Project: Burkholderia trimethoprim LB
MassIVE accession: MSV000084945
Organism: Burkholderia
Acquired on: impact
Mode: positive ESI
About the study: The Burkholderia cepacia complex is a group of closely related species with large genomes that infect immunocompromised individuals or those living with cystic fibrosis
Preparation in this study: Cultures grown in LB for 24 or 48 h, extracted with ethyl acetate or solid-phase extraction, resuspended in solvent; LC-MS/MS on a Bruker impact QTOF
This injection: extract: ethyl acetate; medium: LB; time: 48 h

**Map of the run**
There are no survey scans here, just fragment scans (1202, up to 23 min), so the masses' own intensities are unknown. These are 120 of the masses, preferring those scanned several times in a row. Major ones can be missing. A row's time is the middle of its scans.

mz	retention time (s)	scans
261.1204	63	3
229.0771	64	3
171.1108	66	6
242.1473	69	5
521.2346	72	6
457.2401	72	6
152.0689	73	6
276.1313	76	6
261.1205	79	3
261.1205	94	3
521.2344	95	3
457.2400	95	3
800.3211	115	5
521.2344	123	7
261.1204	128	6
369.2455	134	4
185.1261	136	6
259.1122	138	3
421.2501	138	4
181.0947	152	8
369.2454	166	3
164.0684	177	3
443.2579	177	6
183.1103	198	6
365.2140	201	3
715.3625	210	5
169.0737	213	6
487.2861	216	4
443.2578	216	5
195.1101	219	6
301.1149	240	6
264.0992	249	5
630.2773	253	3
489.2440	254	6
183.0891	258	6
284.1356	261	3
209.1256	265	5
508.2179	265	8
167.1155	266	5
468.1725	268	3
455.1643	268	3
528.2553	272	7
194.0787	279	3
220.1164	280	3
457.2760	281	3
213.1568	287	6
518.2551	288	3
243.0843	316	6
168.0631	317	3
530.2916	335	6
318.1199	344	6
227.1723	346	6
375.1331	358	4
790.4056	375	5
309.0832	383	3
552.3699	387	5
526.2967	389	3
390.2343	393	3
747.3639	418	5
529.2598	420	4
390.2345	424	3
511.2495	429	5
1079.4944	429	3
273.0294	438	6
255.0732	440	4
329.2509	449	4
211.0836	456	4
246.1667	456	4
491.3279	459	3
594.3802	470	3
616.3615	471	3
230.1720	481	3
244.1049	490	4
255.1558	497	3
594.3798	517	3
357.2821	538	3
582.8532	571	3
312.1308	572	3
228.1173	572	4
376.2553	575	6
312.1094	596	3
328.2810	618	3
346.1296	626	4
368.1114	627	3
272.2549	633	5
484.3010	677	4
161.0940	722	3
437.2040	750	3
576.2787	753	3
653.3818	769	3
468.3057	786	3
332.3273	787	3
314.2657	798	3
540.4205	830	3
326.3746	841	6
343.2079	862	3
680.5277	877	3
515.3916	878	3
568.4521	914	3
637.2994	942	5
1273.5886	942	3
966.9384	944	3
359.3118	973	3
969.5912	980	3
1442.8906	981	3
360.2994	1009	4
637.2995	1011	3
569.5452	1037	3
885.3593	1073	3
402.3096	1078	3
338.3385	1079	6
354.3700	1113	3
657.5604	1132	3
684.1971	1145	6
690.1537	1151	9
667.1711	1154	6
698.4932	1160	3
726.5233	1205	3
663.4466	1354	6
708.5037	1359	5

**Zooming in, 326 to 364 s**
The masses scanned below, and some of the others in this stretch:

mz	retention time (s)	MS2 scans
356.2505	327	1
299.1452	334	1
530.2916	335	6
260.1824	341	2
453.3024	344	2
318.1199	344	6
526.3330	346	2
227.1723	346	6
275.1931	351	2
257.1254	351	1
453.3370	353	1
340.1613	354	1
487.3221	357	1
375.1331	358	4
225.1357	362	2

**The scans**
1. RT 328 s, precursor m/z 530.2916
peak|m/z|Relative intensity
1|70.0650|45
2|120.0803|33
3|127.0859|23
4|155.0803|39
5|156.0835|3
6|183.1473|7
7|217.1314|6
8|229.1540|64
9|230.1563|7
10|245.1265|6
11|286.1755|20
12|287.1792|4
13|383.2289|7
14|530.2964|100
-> Tentatively CCC(C)C(NC(=O)C1CCCN1C(=O)CNC(=O)C1CCCN1C(=O)C(N)Cc1ccccc1)C(=O)O or a related isomer (C27H39N5O6, [M+H]+). (p = 0.53).
Peak assignments: 530.2964 = precursor; 383.2289 = C18H31N4O5+; 286.1755 = C13H24N3O4+; 229.1540 = C11H21N2O3+; 155.0803 = C7H11N2O2+; 127.0859 = C6H11N2O+; 120.0803 = C8H10N+; 70.0650 = C4H8N+
Ranked candidates for C27H39N5O6 [M+H]+: CCC(C)C(NC(=O)C1CCCN1C(=O)CNC(=O)C1CCCN1C(=O)C(N)Cc1ccccc1)C(=O)O (0.40); CC(C)CC(NC(=O)C1CCCN1C(=O)CNC(=O)C1CCCN1C(=O)C(N)Cc1ccccc1)C(=O)O (in silico) (0.04); none of these (0.56)

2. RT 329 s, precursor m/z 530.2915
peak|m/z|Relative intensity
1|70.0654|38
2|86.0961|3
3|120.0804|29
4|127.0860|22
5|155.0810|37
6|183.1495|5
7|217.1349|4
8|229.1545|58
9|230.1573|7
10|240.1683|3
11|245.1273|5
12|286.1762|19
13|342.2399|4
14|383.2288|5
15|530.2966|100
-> Tentatively CCC(C)C(NC(=O)C1CCCN1C(=O)CNC(=O)C1CCCN1C(=O)C(N)Cc1ccccc1)C(=O)O or a related isomer (C27H39N5O6, [M+H]+). (p = 0.53). Class: Polypeptides.
Peak assignments: 530.2966 = precursor; 383.2288 = C18H31N4O5+; 286.1762 = C13H24N3O4+; 245.1273 = C14H17N2O2+; 229.1545 = C11H21N2O3+; 217.1349 = C13H17N2O+; 183.1495 = C10H19N2O+; 155.0810 = C7H11N2O2+; 127.0860 = C6H11N2O+; 120.0804 = C8H10N+; 86.0961 = C5H12N+; 70.0654 = C4H8N+
Ranked candidates for C27H39N5O6 [M+H]+: CCC(C)C(NC(=O)C1CCCN1C(=O)CNC(=O)C1CCCN1C(=O)C(N)Cc1ccccc1)C(=O)O (0.40); CC(C)CC(NC(=O)C1CCCN1C(=O)CNC(=O)C1CCCN1C(=O)C(N)Cc1ccccc1)C(=O)O (in silico) (0.04); none of these (0.56)

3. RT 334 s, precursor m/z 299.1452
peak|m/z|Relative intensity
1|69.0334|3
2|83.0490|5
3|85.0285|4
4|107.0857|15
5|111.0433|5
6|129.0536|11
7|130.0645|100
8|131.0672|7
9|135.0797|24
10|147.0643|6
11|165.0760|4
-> Fragments with one fitting formula: 107.0857 C8H11+.

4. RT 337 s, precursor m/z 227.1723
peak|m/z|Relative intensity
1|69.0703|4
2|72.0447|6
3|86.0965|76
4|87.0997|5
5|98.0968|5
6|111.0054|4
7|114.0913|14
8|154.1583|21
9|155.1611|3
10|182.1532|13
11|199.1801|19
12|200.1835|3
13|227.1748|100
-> Composition C12H23N2O2+; not identified further. (p = 0.92).
Peak assignments: 227.1748 = precursor; 199.1801 = C11H23N2O+; 182.1532 = C11H20NO+; 154.1583 = C10H20N+; 114.0913 = C6H12NO+; 98.0968 = C6H12N+; 86.0965 = C5H12N+; 72.0447 = C3H6NO+; 69.0703 = C5H9+
Ranked candidates: Leucylleucine, CC(C)CC(N)C(=O)NC(CC(C)C)C(=O)O as [M+H-H2O]+ (0.26); Cyclo(L-leucyl-leucyl), CC(C)CC1NC(=O)C(CC(C)C)NC1=O as [M+H]+ (0.06); Cyclo-(Leu-Ile), CCC(C)C1N=C(O)C(CC(C)C)N=C1O as [M+H]+ (0.06); none of these (0.62)

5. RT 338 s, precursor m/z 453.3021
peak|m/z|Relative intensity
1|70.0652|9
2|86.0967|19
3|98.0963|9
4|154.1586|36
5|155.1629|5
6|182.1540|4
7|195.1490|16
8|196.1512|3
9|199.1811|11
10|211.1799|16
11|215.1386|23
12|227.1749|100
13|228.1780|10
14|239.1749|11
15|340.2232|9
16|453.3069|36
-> C23H41N4O5+; most likely C23H40N4O5 as [M+H]+. No structure assigned. (p = 0.70).
Peak assignments: 453.3069 = precursor; 340.2232 = C17H30N3O4+; 239.1749 = C13H23N2O2+; 227.1749 = C12H23N2O2+; 215.1386 = C10H19N2O3+; 211.1799 = C12H23N2O+; 199.1811 = C11H23N2O+; 195.1490 = C11H19N2O+; 182.1540 = C11H20NO+; 154.1586 = C10H20N+; 98.0963 = C6H12N+; 86.0967 = C5H12N+; 70.0652 = C4H8N+

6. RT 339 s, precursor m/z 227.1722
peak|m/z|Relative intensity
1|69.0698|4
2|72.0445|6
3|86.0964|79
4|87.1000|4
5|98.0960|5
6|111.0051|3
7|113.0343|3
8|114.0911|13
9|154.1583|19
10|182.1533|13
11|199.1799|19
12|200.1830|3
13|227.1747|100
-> Composition C12H23N2O2+; not identified further. (p = 0.92). Class: Carboxylic acids and derivatives.
Peak assignments: 227.1747 = precursor; 199.1799 = C11H23N2O+; 182.1533 = C11H20NO+; 154.1583 = C10H20N+; 114.0911 = C6H12NO+; 113.0343 = C4H5N2O2+; 98.0960 = C6H12N+; 86.0964 = C5H12N+; 72.0445 = C3H6NO+; 69.0698 = C5H9+
Ranked candidates: Leucylleucine, CC(C)CC(N)C(=O)NC(CC(C)C)C(=O)O as [M+H-H2O]+ (0.26); Cyclo(L-leucyl-leucyl), CC(C)CC1NC(=O)C(CC(C)C)NC1=O as [M+H]+ (0.06); Cyclo-(Leu-Ile), CCC(C)C1N=C(O)C(CC(C)C)N=C1O as [M+H]+ (0.06); none of these (0.62)

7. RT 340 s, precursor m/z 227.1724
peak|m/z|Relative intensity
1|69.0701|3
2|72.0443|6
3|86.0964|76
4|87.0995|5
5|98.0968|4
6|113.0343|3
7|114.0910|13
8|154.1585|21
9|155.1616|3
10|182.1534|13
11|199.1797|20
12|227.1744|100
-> Tentatively Cyclo(L-leucyl-leucyl), CC(C)CC1NC(=O)C(CC(C)C)NC1=O or a related isomer (C12H22N2O2, [M+H]+). (p = 0.52). Class: Carboxylic acids and derivatives.
Peak assignments: 227.1744 = precursor; 199.1797 = C11H23N2O+; 182.1534 = C11H20NO+; 154.1585 = C10H20N+; 114.0910 = C6H12NO+; 113.0343 = C4H5N2O2+; 98.0968 = C6H12N+; 86.0964 = C5H12N+; 72.0443 = C3H6NO+; 69.0701 = C5H9+

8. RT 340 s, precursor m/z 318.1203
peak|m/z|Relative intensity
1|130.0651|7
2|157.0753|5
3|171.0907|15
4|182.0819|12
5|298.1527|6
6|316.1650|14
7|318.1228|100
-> Best ion formula, uncertain: C19H16N3O2+. This scan alone may not settle the call.

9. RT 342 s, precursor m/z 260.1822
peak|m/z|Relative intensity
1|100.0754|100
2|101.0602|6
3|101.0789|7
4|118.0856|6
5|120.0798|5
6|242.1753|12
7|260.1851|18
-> Best ion formula, uncertain: C13H26NO4+. (p = 0.78).
Peak assignments: 260.1851 = precursor; 242.1753 = C13H24NO3+; 120.0798 = C8H10N+; 118.0856 = C5H12NO2+; 101.0602 = C5H9O2+; 100.0754 = C5H10NO+

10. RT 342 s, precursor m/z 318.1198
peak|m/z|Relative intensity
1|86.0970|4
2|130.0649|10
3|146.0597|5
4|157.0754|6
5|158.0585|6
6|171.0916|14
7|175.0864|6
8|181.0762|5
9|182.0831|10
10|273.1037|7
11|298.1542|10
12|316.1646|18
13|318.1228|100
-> Fragments with one fitting formula: 130.0649 C9H8N+, 86.0970 C5H12N+. Often a marker: 130.0649 (indole methylene), 86.0970 (leucine or isoleucine immonium); isomers are possible.

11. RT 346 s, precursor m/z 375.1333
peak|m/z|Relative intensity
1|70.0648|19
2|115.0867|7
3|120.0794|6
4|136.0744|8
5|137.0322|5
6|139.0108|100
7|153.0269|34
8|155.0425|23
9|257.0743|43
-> Fragments with one fitting formula: 115.0867 C5H11N2O+, 70.0648 C4H8N+. Often a marker: 70.0648 (proline immonium); isomers are possible. Ranked ion formulas (unconfirmed): C17H20ClN6O2+, score 0.10.

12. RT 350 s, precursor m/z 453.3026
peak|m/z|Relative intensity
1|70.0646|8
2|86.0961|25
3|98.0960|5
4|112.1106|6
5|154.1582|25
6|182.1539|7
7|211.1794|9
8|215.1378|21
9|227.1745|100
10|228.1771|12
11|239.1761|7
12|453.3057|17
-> Best ion formula, uncertain: C23H41N4O5+. (p = 0.70).
Peak assignments: 453.3057 = precursor; 239.1761 = C13H23N2O2+; 227.1745 = C12H23N2O2+; 215.1378 = C10H19N2O3+; 211.1794 = C12H23N2O+; 182.1539 = C11H20NO+; 154.1582 = C10H20N+; 112.1106 = C7H14N+; 98.0960 = C6H12N+; 86.0961 = C5H12N+; 70.0646 = C4H8N+

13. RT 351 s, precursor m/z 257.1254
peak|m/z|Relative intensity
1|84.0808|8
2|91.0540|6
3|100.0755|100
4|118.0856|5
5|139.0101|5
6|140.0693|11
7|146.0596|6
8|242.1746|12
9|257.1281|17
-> Fragments with one fitting formula: 118.0856 C5H12NO2+, 91.0540 C7H7+, 84.0808 C5H10N+.

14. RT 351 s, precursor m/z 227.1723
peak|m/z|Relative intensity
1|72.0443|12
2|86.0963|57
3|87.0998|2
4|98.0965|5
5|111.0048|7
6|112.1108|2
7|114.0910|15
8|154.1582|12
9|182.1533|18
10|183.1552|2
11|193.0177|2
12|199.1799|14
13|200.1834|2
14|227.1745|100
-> Composition C12H23N2O2+; not identified further. (p = 0.92). Class: Carboxylic acids and derivatives.
Peak assignments: 227.1745 = precursor; 199.1799 = C11H23N2O+; 182.1533 = C11H20NO+; 154.1582 = C10H20N+; 114.0910 = C6H12NO+; 98.0965 = C6H12N+; 86.0963 = C5H12N+; 72.0443 = C3H6NO+
Ranked candidates: Leucylleucine, CC(C)CC(N)C(=O)NC(CC(C)C)C(=O)O as [M+H-H2O]+ (0.26); Cyclo(L-leucyl-leucyl), CC(C)CC1NC(=O)C(CC(C)C)NC1=O as [M+H]+ (0.06); Cyclo-(Leu-Ile), CCC(C)C1N=C(O)C(CC(C)C)N=C1O as [M+H]+ (0.06); none of these (0.62)

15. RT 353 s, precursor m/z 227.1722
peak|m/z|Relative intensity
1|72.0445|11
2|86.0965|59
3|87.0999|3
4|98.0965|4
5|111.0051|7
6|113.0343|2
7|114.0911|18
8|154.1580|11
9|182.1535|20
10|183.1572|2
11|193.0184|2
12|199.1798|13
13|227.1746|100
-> Composition C12H23N2O2+; not identified further. (p = 0.92).
Peak assignments: 227.1746 = precursor; 199.1798 = C11H23N2O+; 182.1535 = C11H20NO+; 154.1580 = C10H20N+; 114.0911 = C6H12NO+; 98.0965 = C6H12N+; 86.0965 = C5H12N+; 72.0445 = C3H6NO+
Ranked candidates: Leucylleucine, CC(C)CC(N)C(=O)NC(CC(C)C)C(=O)O as [M+H-H2O]+ (0.26); Cyclo(L-leucyl-leucyl), CC(C)CC1NC(=O)C(CC(C)C)NC1=O as [M+H]+ (0.06); Cyclo-(Leu-Ile), CCC(C)C1N=C(O)C(CC(C)C)N=C1O as [M+H]+ (0.06); none of these (0.62)

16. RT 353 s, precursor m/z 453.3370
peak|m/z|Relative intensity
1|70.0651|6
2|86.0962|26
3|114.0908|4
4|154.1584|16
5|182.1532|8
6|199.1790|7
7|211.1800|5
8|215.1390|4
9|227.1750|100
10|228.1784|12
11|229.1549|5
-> The ion at 227.1750 would be the monomer if this is a proton-bound dimer. Fragments with one fitting formula: 154.1584 C10H20N+, 86.0962 C5H12N+, 70.0651 C4H8N+. Often a marker: 86.0962 (leucine or isoleucine immonium); isomers are possible.

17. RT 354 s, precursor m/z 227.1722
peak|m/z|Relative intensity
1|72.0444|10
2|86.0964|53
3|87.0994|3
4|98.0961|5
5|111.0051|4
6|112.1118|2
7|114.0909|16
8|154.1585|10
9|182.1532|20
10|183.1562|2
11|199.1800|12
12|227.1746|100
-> Composition C12H23N2O2+; not identified further. (p = 0.92). Class: Carboxylic acids and derivatives.
Peak assignments: 227.1746 = precursor; 199.1800 = C11H23N2O+; 182.1532 = C11H20NO+; 154.1585 = C10H20N+; 114.0909 = C6H12NO+; 98.0961 = C6H12N+; 86.0964 = C5H12N+; 72.0444 = C3H6NO+
Ranked candidates: Leucylleucine, CC(C)CC(N)C(=O)NC(CC(C)C)C(=O)O as [M+H-H2O]+ (0.26); Cyclo(L-leucyl-leucyl), CC(C)CC1NC(=O)C(CC(C)C)NC1=O as [M+H]+ (0.06); Cyclo-(Leu-Ile), CCC(C)C1N=C(O)C(CC(C)C)N=C1O as [M+H]+ (0.06); none of these (0.62)

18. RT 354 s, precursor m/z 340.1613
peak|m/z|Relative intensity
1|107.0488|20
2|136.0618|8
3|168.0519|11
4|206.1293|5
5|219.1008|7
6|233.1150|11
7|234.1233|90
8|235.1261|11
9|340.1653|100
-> Unknown.

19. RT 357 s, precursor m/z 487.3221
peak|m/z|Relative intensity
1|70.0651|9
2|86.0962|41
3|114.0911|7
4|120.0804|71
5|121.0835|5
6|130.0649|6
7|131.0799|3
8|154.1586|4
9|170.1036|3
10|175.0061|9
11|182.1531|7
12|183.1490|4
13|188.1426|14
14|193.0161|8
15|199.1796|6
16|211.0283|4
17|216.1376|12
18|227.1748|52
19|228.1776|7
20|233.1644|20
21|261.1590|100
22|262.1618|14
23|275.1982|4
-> Fragments with one fitting formula: 130.0649 C9H8N+, 86.0962 C5H12N+, 70.0651 C4H8N+. Often a marker: 86.0962 (leucine or isoleucine immonium); isomers are possible.

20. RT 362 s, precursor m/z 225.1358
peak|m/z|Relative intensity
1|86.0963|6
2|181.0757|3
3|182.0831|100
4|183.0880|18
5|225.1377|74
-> Tentatively 1-butyl-9H-pyrido[3,4-b]indole, CCCCc1nccc2c1[nH]c1ccccc12 or a related isomer (C15H16N2, [M+H]+). (p = 0.50).
Peak assignments: 225.1377 = precursor; 86.0963 = C5H12N+

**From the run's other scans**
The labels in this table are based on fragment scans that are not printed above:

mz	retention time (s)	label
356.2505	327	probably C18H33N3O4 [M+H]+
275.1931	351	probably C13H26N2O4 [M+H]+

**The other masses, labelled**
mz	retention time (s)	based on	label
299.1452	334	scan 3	unassigned
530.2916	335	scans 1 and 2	tentatively CCC(C)C(NC(=O)C1CCCN1C(=O)CNC(=O)C1CCCN1C(=O)C(N)Cc1ccccc1)C(=O)O or an isomer, C27H39N5O6 [M+H]+
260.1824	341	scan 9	tentatively C13H26NO4+
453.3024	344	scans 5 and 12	probably C23H40N4O5 [M+H]+
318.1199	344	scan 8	tentatively C19H16N3O2+
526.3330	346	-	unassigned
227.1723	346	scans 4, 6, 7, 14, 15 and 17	tentatively Cyclo(L-leucyl-leucyl) or an isomer, C12H22N2O2 [M+H]+
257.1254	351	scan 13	unassigned
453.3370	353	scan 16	unassigned
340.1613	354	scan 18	unassigned
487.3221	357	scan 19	unassigned
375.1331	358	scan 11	unassigned
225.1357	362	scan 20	tentatively 1-butyl-9H-pyrido[3,4-b]indole or an isomer, C15H16N2 [M+H]+